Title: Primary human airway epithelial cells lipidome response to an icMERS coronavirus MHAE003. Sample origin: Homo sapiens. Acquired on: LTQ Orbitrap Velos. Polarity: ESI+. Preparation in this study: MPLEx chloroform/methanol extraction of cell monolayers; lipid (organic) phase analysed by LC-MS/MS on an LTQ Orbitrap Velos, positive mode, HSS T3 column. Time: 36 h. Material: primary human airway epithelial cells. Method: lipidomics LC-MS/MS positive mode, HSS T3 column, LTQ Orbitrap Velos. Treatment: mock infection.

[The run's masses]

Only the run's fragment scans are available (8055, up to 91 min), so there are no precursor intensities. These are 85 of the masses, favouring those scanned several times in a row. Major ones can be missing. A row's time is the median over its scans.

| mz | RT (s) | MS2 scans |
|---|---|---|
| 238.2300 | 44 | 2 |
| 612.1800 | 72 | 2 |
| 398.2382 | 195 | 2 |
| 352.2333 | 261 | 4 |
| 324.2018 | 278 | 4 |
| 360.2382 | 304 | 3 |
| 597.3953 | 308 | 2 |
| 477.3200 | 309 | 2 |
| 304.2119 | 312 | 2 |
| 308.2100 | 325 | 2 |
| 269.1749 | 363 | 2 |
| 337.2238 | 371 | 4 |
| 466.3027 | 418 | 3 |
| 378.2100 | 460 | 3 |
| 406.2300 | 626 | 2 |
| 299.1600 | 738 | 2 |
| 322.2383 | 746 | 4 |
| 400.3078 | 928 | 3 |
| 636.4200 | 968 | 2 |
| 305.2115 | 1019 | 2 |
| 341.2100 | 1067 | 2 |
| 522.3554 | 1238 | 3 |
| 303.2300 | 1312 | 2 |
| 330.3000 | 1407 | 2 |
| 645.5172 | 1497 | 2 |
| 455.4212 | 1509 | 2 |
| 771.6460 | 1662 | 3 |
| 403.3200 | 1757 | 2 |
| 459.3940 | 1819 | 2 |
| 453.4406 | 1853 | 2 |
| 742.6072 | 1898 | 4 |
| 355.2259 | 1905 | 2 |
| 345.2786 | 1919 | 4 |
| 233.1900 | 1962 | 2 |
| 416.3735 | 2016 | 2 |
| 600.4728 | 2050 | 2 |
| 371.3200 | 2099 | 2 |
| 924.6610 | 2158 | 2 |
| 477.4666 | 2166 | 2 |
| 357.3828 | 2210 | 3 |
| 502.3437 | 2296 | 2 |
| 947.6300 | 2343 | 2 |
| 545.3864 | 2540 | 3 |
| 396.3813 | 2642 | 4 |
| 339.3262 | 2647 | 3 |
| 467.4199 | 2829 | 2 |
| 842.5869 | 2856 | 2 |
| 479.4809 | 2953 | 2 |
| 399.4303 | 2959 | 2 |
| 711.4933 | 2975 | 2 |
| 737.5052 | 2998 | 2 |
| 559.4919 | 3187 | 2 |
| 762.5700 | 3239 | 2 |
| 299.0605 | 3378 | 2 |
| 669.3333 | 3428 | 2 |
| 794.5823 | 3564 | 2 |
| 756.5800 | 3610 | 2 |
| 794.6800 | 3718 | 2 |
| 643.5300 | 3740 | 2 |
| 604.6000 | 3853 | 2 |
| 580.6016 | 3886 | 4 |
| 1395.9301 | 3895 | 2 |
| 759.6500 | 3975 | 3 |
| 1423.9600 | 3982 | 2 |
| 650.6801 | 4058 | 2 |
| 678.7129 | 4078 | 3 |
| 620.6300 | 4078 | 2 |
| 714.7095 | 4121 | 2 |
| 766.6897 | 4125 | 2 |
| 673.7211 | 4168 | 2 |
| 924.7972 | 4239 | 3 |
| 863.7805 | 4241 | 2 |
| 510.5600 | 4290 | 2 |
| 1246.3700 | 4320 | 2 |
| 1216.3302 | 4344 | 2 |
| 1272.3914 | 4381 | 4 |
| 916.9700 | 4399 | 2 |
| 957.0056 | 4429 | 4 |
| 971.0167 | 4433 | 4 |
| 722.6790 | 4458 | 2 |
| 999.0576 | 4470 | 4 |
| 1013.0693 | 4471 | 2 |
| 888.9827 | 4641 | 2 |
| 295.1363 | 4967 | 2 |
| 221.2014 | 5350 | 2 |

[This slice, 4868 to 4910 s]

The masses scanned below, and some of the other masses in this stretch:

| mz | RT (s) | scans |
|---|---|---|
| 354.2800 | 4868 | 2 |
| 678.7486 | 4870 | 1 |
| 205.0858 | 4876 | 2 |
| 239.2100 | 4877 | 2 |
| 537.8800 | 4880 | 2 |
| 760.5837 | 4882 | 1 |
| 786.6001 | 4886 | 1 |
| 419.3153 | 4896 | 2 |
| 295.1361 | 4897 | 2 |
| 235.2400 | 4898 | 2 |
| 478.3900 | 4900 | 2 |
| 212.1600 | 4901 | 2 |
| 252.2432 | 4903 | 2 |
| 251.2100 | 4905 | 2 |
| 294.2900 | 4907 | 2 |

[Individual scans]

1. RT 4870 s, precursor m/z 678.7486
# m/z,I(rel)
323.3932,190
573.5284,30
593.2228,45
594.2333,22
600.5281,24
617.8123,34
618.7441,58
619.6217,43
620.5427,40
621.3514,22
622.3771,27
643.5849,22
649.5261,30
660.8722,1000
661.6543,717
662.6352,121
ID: Reads as inorganic or metal-containing ion. A better scan would help confirm this. Estimated probability 0.67.

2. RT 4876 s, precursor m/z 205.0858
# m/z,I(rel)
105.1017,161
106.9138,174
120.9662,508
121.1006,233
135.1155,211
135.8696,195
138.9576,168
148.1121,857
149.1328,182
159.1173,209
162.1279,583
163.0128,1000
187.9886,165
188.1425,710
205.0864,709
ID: Unknown.

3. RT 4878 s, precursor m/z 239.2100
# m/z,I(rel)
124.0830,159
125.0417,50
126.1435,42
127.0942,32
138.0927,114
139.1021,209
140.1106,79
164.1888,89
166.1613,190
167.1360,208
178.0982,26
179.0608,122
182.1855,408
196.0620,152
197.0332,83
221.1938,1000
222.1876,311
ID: Ion formula C14H27N2O+; adduct and structure open. A better scan would help confirm this. Some main peaks are unassigned, so the spectrum may be mixed.

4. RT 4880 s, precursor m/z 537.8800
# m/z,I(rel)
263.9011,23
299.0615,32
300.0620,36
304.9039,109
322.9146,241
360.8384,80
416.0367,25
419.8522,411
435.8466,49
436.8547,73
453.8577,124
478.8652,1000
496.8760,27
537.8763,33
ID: Reads as inorganic or metal-containing ion. Estimated probability 0.80.

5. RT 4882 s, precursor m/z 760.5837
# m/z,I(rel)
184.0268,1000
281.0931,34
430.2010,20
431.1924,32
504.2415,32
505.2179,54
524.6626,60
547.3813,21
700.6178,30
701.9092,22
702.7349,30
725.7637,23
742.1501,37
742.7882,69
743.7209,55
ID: Best ion formula, uncertain: C42H83NO8P+. A better scan would help confirm this.

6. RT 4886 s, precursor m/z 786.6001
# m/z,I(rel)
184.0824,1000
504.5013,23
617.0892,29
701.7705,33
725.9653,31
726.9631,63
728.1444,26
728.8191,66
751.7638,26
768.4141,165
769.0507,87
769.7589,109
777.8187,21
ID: Best ion formula, uncertain: C44H85NO8P+.

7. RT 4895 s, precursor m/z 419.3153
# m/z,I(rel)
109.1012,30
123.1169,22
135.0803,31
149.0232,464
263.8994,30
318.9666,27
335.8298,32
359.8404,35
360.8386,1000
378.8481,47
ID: Best ion formula, uncertain: C26H43O4+. A better scan would help confirm this. Some main peaks are unassigned, so the spectrum may be mixed.

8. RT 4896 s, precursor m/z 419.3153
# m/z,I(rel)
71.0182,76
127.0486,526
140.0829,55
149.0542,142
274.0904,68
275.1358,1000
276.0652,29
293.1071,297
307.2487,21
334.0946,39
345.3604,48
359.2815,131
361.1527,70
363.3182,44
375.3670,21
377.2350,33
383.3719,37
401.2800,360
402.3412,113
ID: Best ion formula, uncertain: C26H43O4+. A better scan would help confirm this. Some main peaks are unassigned, so the spectrum may be mixed.

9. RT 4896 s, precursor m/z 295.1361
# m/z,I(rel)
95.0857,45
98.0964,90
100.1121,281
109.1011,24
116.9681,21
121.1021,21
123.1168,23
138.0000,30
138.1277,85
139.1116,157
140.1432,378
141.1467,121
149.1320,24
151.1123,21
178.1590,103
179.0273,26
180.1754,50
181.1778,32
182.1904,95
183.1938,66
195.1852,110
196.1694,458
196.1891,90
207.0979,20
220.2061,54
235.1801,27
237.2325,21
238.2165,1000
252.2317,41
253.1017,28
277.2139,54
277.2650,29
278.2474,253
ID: Fragments with one fitting formula: 100.1121 C6H14N+, 98.0964 C6H12N+.

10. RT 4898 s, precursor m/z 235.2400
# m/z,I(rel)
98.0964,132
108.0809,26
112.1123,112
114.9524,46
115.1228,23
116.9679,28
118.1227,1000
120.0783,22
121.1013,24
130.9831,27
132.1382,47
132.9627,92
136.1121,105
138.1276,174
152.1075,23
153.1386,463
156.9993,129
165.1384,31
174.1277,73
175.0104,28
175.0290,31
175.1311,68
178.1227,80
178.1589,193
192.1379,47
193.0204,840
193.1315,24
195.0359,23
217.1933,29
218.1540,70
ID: Possibly a dimer of the ion at 118.1227. Fragments with one fitting formula: 118.1227 C6H16NO+.

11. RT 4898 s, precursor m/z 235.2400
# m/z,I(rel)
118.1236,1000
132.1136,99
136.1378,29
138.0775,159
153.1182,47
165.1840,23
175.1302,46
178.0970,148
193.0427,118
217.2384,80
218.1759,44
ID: Possibly a dimer of the ion at 118.1236. Fragments with one fitting formula: 118.1236 C6H16NO+.

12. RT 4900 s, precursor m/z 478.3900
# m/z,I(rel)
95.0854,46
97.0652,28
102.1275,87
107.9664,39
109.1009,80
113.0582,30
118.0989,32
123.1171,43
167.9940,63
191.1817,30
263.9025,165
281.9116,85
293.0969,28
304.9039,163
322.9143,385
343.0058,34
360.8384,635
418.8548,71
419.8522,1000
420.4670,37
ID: Fragments with one fitting formula: 109.1009 C8H13+, 102.1275 C6H16N+.

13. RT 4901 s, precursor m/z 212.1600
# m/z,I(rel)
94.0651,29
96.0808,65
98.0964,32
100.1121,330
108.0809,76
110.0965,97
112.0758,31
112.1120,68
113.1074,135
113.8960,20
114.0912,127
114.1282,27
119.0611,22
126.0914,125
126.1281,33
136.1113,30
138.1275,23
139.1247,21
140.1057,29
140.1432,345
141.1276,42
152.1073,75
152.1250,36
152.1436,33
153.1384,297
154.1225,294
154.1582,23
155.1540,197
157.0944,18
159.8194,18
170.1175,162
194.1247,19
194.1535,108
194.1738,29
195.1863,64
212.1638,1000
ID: Not annotated.

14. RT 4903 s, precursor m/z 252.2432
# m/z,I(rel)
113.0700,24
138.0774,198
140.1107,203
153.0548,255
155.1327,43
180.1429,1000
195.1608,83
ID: Ion formula C15H30N3+; adduct and structure open. A better scan would help confirm this. Some main peaks are unassigned, so the spectrum may be mixed.

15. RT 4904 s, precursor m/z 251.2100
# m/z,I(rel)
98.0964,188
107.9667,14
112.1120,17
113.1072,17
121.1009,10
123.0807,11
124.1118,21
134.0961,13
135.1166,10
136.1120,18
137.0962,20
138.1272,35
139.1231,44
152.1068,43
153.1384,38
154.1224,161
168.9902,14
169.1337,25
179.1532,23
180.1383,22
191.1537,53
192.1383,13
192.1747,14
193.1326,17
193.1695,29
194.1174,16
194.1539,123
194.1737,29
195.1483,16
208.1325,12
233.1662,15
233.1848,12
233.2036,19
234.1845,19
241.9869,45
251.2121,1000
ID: Precursor loses NH3 to 234.1845. Ranked ion formulas (unconfirmed): C15H27N2O+ 0.66. If right, neutral C15H26N2O, [M+H]+. Under C15H27N2O+: peaks explained: 234.1845 C15H24NO+, 195.1483 C11H19N2O+, 194.1539 C12H20NO+, 193.1695 C12H21N2+, 193.1326 C11H17N2O+, 192.1747 C13H22N+, 192.1383 C12H18NO+, 191.1537 C12H19N2+, 180.1383 C11H18NO+, 179.1532 C11H19N2+, 169.1337 C9H17N2O+, 154.1224 C9H16NO+, 153.1384 C9H17N2+, 152.1068 C9H14NO+, 139.1231 C8H15N2+, 138.1272 C9H16N+, 137.0962 C9H13O+, 136.1120 C9H14N+, 135.1166 C10H15+, 134.0961 C9H12N+, 124.1118 C8H14N+, 123.0807 C8H11O+, 121.1009 C9H13+, 113.1072 C6H13N2+, 112.1120 C7H14N+, 98.0964 C6H12N+.

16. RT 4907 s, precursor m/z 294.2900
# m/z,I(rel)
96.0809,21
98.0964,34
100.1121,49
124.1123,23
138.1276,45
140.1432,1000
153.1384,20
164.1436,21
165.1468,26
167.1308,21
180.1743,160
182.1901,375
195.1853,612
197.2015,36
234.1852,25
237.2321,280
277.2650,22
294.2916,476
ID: Likely formula C18H35N3 ([M+H]+, ion C18H36N3+). Estimated probability 0.87.
Fragment ions:
  100.1121 C6H14N+
  138.1276 C9H16N+
  140.1432 C9H18N+
  180.1743 C12H22N+
  182.1901 C12H24N+
  195.1853 C12H23N2+
  237.2321 C15H29N2+
  294.2916 precursor

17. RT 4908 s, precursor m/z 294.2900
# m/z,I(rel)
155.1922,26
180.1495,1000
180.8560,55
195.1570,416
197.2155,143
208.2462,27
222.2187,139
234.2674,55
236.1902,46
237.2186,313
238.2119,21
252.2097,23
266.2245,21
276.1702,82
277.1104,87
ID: Likely formula C18H35N3 ([M+H]+, ion C18H36N3+). A better scan would help confirm this. Estimated probability 0.81.
Fragment ions:
  180.1495 C10H18N3+

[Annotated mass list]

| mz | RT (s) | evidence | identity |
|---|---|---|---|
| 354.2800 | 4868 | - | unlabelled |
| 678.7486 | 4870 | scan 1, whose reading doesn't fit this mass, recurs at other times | unlabelled (perhaps background, or a peak's tail) |
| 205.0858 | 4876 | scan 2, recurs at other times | unlabelled (perhaps background, or a peak's tail) |
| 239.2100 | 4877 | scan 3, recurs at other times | probably C14H27N2O+ (the spectrum may be mixed) (perhaps background, or a peak's tail) |
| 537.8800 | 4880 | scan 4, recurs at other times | probably an inorganic or metal-containing ion (perhaps background, or a peak's tail) |
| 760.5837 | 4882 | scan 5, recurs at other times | tentatively C42H83NO8P+ (perhaps background, or a peak's tail) |
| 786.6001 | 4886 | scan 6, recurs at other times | tentatively C44H85NO8P+ (perhaps background, or a peak's tail) |
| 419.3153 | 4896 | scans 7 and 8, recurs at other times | tentatively C26H43O4+ (the spectrum may be mixed) (perhaps background, or a peak's tail) |
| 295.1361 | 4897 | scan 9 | unlabelled |
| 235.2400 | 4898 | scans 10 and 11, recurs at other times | unlabelled (perhaps background, or a peak's tail) |
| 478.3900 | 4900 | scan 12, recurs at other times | unlabelled (perhaps background, or a peak's tail) |
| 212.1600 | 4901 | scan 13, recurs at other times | unlabelled (perhaps background, or a peak's tail) |
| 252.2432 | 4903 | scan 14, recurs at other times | probably C15H30N3+ (the spectrum may be mixed) (perhaps background, or a peak's tail) |
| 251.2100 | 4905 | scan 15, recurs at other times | unlabelled (perhaps background, or a peak's tail) |
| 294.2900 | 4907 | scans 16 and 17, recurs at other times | probably C18H35N3 [M+H]+ (perhaps background, or a peak's tail) |